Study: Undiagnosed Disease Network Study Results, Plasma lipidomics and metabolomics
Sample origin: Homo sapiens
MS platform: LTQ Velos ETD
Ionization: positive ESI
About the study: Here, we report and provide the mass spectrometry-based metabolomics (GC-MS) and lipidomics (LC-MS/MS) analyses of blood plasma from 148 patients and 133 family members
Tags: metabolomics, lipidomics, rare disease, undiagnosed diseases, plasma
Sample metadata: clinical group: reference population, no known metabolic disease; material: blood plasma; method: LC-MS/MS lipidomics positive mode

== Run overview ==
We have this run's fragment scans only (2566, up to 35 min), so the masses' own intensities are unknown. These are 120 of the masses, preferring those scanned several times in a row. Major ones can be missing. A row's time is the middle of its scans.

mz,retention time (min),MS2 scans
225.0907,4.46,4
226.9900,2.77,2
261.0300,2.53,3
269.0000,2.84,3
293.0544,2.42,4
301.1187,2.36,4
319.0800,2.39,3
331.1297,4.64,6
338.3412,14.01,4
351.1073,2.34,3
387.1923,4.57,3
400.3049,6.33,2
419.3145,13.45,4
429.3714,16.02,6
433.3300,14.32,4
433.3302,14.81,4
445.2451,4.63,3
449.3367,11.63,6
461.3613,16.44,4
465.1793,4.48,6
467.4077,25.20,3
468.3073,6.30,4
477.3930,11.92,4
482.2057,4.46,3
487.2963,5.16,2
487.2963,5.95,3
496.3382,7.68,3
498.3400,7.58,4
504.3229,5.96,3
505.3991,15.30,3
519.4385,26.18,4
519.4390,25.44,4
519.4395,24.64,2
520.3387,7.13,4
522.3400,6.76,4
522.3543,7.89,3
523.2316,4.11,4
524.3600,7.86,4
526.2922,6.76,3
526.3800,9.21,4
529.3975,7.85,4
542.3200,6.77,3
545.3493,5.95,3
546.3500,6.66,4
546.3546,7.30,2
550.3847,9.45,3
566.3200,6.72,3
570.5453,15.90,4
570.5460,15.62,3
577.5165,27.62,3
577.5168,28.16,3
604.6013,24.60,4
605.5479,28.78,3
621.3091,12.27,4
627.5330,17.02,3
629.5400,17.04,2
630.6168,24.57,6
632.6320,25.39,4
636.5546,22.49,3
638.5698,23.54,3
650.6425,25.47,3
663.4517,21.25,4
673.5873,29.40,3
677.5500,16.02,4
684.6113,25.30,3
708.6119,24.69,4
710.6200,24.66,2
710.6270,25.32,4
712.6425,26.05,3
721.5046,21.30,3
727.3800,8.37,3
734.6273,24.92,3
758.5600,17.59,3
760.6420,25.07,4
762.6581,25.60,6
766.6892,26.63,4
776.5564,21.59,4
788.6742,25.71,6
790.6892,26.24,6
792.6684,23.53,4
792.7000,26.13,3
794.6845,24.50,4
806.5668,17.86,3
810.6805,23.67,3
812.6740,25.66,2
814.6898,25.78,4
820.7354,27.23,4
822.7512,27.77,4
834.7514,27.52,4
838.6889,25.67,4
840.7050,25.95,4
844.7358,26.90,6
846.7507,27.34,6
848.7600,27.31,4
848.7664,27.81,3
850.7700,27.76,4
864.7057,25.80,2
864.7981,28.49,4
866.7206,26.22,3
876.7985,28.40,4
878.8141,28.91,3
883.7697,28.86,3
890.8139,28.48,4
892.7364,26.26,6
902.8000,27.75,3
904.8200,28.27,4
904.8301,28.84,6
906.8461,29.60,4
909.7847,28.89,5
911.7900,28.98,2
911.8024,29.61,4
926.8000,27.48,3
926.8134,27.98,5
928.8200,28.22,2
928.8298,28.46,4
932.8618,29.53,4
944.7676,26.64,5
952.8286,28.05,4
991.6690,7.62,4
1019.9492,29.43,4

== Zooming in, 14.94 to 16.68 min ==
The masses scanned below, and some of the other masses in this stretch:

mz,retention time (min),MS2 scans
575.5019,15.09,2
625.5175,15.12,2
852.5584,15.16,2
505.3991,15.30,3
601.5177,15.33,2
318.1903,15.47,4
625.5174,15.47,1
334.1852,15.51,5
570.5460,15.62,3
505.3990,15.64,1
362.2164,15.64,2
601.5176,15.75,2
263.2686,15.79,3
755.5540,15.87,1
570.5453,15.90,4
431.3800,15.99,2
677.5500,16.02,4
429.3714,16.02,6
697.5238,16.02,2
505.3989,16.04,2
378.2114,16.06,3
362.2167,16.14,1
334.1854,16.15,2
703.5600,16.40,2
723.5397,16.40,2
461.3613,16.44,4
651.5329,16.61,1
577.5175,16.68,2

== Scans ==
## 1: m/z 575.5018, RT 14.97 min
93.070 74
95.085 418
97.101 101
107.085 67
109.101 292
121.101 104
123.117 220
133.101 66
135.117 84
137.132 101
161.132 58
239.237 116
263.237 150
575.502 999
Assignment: The ion is C37H67O4+.
Peak assignments: m/z 93.070 C7H9+; m/z 95.085 C7H11+; m/z 97.101 C7H13+; m/z 107.085 C8H11+; m/z 109.101 C8H13+; m/z 121.101 C9H13+; m/z 123.117 C9H15+; m/z 133.101 C10H13+; m/z 135.117 C10H15+; m/z 137.132 C10H17+; m/z 161.132 C12H17+; m/z 239.237 C16H31O+; m/z 263.237 C18H31O+; m/z 575.502 C37H67O4+ precursor

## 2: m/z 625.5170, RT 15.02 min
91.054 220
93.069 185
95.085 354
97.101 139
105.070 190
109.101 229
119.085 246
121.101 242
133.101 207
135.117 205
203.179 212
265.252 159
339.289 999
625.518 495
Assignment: Ion C41H69O4+, likely [M+H-H2O]+ of C41H70O5; structure open. Class: Glycerolipids.
Peak assignments: m/z 91.054 C7H7+; m/z 93.069 C7H9+; m/z 95.085 C7H11+; m/z 97.101 C7H13+; m/z 105.070 C8H9+; m/z 109.101 C8H13+; m/z 119.085 C9H11+; m/z 121.101 C9H13+; m/z 133.101 C10H13+; m/z 135.117 C10H15+; m/z 203.179 C15H23+; m/z 265.252 C18H33O+; m/z 339.289 C21H39O3+; m/z 625.518 C41H69O4+ precursor

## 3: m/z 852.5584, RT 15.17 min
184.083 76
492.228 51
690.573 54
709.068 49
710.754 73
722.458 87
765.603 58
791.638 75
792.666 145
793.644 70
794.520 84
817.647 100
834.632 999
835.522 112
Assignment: Tentative composition C43H83NO13P+. This ion alone may not settle the call.

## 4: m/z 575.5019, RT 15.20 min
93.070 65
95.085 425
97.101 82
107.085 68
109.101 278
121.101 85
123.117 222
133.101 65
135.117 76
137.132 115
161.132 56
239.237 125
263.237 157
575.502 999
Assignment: The ion is C37H67O4+.
Peak assignments: m/z 93.070 C7H9+; m/z 95.085 C7H11+; m/z 97.101 C7H13+; m/z 107.085 C8H11+; m/z 109.101 C8H13+; m/z 121.101 C9H13+; m/z 123.117 C9H15+; m/z 133.101 C10H13+; m/z 135.117 C10H15+; m/z 137.132 C10H17+; m/z 161.132 C12H17+; m/z 239.237 C16H31O+; m/z 263.237 C18H31O+; m/z 575.502 C37H67O4+ precursor

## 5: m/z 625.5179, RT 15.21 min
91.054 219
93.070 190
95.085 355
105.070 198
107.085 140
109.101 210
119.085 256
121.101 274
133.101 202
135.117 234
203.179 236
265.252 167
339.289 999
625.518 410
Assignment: Ion C41H69O4+, likely [M+H-H2O]+ of C41H70O5; structure open. Class: Glycerolipids.
Peak assignments: m/z 91.054 C7H7+; m/z 93.070 C7H9+; m/z 95.085 C7H11+; m/z 105.070 C8H9+; m/z 107.085 C8H11+; m/z 109.101 C8H13+; m/z 119.085 C9H11+; m/z 121.101 C9H13+; m/z 133.101 C10H13+; m/z 135.117 C10H15+; m/z 203.179 C15H23+; m/z 265.252 C18H33O+; m/z 339.289 C21H39O3+; m/z 625.518 C41H69O4+ precursor

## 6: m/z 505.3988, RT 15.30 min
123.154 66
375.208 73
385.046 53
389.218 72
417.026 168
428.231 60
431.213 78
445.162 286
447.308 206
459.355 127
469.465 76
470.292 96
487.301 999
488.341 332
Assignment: Tentative composition C30H53N2O4+. This scan alone may not settle the call.

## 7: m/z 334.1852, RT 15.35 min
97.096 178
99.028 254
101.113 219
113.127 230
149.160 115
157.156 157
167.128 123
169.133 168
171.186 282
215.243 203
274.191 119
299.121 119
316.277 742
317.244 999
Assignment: Fragments with one fitting formula: 171.186 C10H23N2+, 167.128 C8H15N4+. No formula scored well. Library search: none.

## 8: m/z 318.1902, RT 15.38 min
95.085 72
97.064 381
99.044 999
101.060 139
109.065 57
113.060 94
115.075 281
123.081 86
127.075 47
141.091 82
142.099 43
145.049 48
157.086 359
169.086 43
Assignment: The ion is C15H28NO6+.
Peak assignments: m/z 95.085 C7H11+; m/z 97.064 C6H9O+; m/z 99.044 C5H7O2+; m/z 101.060 C5H9O2+; m/z 109.065 C7H9O+; m/z 113.060 C6H9O2+; m/z 115.075 C6H11O2+; m/z 123.081 C8H11O+; m/z 127.075 C7H11O2+; m/z 141.091 C8H13O2+; m/z 145.049 C6H9O4+; m/z 157.086 C8H13O3+; m/z 169.086 C9H13O3+

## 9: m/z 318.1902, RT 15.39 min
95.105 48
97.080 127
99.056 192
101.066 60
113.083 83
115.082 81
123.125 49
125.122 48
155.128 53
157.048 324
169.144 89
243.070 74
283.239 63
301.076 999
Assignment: The ion is C15H28NO6+. This scan alone may not settle the call. Much of the strong signal is not assigned to this ion.

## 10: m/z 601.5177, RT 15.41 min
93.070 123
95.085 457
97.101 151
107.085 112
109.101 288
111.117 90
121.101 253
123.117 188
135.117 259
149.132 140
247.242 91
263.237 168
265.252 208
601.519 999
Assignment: Ion C39H69O4+, likely [M+H-H2O]+ of C39H70O5; structure open.
Peak assignments: m/z 93.070 C7H9+; m/z 95.085 C7H11+; m/z 97.101 C7H13+; m/z 107.085 C8H11+; m/z 109.101 C8H13+; m/z 111.117 C8H15+; m/z 121.101 C9H13+; m/z 123.117 C9H15+; m/z 135.117 C10H15+; m/z 149.132 C11H17+; m/z 247.242 C18H31+; m/z 263.237 C18H31O+; m/z 265.252 C18H33O+; m/z 601.519 C39H69O4+ precursor

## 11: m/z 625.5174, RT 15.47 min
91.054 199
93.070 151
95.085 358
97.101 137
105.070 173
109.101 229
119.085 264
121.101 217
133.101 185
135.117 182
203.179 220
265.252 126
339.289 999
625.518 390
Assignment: Ion C41H69O4+, likely [M+H-H2O]+ of C41H70O5; structure open. Class: Glycerolipids.
Peak assignments: m/z 91.054 C7H7+; m/z 93.070 C7H9+; m/z 95.085 C7H11+; m/z 97.101 C7H13+; m/z 105.070 C8H9+; m/z 109.101 C8H13+; m/z 119.085 C9H11+; m/z 121.101 C9H13+; m/z 133.101 C10H13+; m/z 135.117 C10H15+; m/z 203.179 C15H23+; m/z 265.252 C18H33O+; m/z 339.289 C21H39O3+; m/z 625.518 C41H69O4+ precursor

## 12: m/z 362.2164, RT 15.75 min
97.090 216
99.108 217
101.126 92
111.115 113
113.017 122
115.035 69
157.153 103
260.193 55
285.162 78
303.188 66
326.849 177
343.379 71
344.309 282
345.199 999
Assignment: The ion is C17H32NO7+. This scan alone may not settle the call.

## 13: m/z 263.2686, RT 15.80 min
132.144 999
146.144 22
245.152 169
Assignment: Tentative composition C14H35N2O2+. This scan alone may not settle the call. Much of the strong signal is not assigned to this ion.

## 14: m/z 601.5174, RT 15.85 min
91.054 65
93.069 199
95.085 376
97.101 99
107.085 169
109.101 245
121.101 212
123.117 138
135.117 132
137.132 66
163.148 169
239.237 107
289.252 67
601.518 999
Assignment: Ion C39H69O4+, likely [M+H-H2O]+ of C39H70O5; structure open. Class: Glycerolipids.
Peak assignments: m/z 91.054 C7H7+; m/z 93.069 C7H9+; m/z 95.085 C7H11+; m/z 97.101 C7H13+; m/z 107.085 C8H11+; m/z 109.101 C8H13+; m/z 121.101 C9H13+; m/z 123.117 C9H15+; m/z 135.117 C10H15+; m/z 137.132 C10H17+; m/z 163.148 C12H19+; m/z 239.237 C16H31O+; m/z 289.252 C20H33O+; m/z 601.518 C39H69O4+ precursor

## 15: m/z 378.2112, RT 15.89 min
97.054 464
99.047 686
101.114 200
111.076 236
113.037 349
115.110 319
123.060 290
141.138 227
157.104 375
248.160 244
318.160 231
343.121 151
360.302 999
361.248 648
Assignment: Fragments with one fitting formula: 141.138 C8H17N2+. No formula scored well. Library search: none.

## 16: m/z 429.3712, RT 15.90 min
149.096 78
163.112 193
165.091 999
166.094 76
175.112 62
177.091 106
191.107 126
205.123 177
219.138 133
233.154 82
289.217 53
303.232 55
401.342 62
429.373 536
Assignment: The ion is C29H49O2+. Class: Prenol lipids.
Peak assignments: m/z 149.096 C10H13O+; m/z 163.112 C11H15O+; m/z 165.091 C10H13O2+; m/z 175.112 C12H15O+; m/z 177.091 C11H13O2+; m/z 191.107 C12H15O2+; m/z 205.123 C13H17O2+; m/z 219.138 C14H19O2+; m/z 233.154 C15H21O2+; m/z 289.217 C19H29O2+; m/z 303.232 C20H31O2+; m/z 401.342 C27H45O2+; m/z 429.373 C29H49O2+ precursor

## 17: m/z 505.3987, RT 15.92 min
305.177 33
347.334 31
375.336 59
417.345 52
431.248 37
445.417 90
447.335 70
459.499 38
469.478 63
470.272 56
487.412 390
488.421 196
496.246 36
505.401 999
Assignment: Tentative composition C30H53N2O4+. This scan alone may not settle the call.

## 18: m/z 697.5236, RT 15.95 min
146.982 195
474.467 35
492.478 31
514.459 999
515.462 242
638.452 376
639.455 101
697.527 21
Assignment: [M+Na]+ of SM 32:1;O2, C37H75N2O6P.
Peak assignments: m/z 146.982 C2H5NaO4P+; m/z 638.452 C34H66NNaO6P+; m/z 697.527 C37H75N2NaO6P+ precursor

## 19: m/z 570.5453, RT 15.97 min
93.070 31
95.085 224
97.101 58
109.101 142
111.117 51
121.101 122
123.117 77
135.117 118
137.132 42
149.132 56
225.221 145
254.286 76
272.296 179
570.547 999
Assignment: Fragments with one fitting formula: 149.132 C11H17+, 137.132 C10H17+, 135.117 C10H15+, 123.117 C9H15+, 121.101 C9H13+, 111.117 C8H15+, 109.101 C8H13+, 97.101 C7H13+, 95.085 C7H11+, 93.070 C7H9+. No formula scored well. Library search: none.

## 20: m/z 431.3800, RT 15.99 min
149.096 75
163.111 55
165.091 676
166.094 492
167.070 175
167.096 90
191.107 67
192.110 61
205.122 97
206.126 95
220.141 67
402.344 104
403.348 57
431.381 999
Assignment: Fragments with one fitting formula: 163.111 C11H15O+, 149.096 C10H13O+. No formula scored well. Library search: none.

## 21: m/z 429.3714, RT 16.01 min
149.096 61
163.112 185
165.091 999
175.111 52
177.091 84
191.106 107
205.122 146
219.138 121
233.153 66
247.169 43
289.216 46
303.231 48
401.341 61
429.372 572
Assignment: The ion is C29H49O2+. Class: Prenol lipids.
Peak assignments: m/z 149.096 C10H13O+; m/z 163.112 C11H15O+; m/z 165.091 C10H13O2+; m/z 175.111 C12H15O+; m/z 177.091 C11H13O2+; m/z 191.106 C12H15O2+; m/z 205.122 C13H17O2+; m/z 219.138 C14H19O2+; m/z 233.153 C15H21O2+; m/z 247.169 C16H23O2+; m/z 289.216 C19H29O2+; m/z 303.231 C20H31O2+; m/z 401.341 C27H45O2+; m/z 429.372 C29H49O2+ precursor

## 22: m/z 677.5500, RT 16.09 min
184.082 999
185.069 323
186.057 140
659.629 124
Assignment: Reads as inorganic or metal-containing ion. This scan alone may not settle the call.

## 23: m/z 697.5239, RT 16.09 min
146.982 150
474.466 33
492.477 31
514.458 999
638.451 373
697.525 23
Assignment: [M+Na]+ of SM 32:1;O2, C37H75N2O6P.
Peak assignments: m/z 146.982 C2H5NaO4P+; m/z 514.458 C32H61NNaO2+; m/z 638.451 C34H66NNaO6P+; m/z 697.525 C37H75N2NaO6P+ precursor

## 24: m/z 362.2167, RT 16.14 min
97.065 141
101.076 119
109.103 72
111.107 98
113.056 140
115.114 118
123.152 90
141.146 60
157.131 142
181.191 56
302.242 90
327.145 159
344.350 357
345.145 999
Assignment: The ion is C17H32NO7+. This scan alone may not settle the call.

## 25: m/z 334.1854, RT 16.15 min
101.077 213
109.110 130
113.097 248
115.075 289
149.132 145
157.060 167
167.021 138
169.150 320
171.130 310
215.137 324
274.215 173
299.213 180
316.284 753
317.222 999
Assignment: Fragments with one fitting formula: 157.060 C6H9N2O3+, 115.075 C6H11O2+. No formula scored well. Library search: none.

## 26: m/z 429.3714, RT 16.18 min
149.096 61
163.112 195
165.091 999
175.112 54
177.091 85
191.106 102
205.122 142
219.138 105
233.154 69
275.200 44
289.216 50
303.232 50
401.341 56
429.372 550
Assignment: The ion is C29H49O2+. Class: Prenol lipids.
Peak assignments: m/z 149.096 C10H13O+; m/z 163.112 C11H15O+; m/z 165.091 C10H13O2+; m/z 175.112 C12H15O+; m/z 177.091 C11H13O2+; m/z 191.106 C12H15O2+; m/z 205.122 C13H17O2+; m/z 219.138 C14H19O2+; m/z 233.154 C15H21O2+; m/z 275.200 C18H27O2+; m/z 289.216 C19H29O2+; m/z 303.232 C20H31O2+; m/z 401.341 C27H45O2+; m/z 429.372 C29H49O2+ precursor

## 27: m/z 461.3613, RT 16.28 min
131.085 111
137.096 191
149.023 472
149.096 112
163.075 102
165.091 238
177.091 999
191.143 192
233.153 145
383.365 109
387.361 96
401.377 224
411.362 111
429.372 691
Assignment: Tentative composition C29H49O4+.
Peak assignments: m/z 131.085 C10H11+; m/z 137.096 C9H13O+; m/z 149.023 C8H5O3+; m/z 149.096 C10H13O+; m/z 163.075 C10H11O2+; m/z 165.091 C10H13O2+; m/z 177.091 C11H13O2+; m/z 191.143 C13H19O+; m/z 233.153 C15H21O2+; m/z 383.365 C28H47+; m/z 387.361 C27H47O+

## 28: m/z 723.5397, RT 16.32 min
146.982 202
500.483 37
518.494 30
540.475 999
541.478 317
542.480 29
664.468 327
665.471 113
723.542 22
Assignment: Ion C39H77N2NaO6P+, likely [M+Na]+ of C39H77N2O6P; structure open.
Peak assignments: m/z 146.982 C2H5NaO4P+; m/z 664.468 C36H68NNaO6P+; m/z 723.542 C39H77N2NaO6P+ precursor

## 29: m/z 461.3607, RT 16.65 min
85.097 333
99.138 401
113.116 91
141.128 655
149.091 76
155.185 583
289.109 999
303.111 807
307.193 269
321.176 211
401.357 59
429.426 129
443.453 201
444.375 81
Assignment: Tentative composition C29H49O4+. This scan alone may not settle the call. Much of the strong signal is not assigned to this ion.

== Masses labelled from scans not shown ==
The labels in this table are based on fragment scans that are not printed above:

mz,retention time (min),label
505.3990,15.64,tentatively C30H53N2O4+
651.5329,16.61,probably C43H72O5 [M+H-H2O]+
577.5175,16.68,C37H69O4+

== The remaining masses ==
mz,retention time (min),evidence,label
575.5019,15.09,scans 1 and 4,C37H67O4+
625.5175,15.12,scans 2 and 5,probably C41H70O5 [M+H-H2O]+
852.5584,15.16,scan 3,tentatively C43H83NO13P+
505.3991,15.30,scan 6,tentatively C30H53N2O4+
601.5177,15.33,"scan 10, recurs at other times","probably C39H70O5 [M+H-H2O]+ (perhaps background, or a peak's tail)"
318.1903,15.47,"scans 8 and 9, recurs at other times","C15H28NO6+ (perhaps background, or a peak's tail)"
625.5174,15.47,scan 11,probably C41H70O5 [M+H-H2O]+
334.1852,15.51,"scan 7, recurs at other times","unknown (perhaps background, or a peak's tail)"
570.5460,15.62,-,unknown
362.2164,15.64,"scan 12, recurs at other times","probably C17H32NO7+ (perhaps background, or a peak's tail)"
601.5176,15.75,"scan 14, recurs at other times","probably C39H70O5 [M+H-H2O]+ (perhaps background, or a peak's tail)"
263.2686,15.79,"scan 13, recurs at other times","tentatively C14H35N2O2+ (the spectrum may be mixed) (perhaps background, or a peak's tail)"
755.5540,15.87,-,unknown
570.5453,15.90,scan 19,unknown
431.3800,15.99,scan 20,unknown
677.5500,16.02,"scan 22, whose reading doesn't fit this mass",unknown
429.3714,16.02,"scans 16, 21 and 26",C29H49O2+
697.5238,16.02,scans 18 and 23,"SM 32:1;O2, C37H75N2O6P [M+Na]+"
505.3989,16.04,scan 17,tentatively C30H53N2O4+
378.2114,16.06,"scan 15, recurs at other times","unknown (perhaps background, or a peak's tail)"
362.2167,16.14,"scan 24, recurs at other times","probably C17H32NO7+ (perhaps background, or a peak's tail)"
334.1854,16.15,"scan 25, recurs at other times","unknown (perhaps background, or a peak's tail)"
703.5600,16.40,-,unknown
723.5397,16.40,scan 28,probably C39H77N2O6P [M+Na]+
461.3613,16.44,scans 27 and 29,tentatively C29H49O4+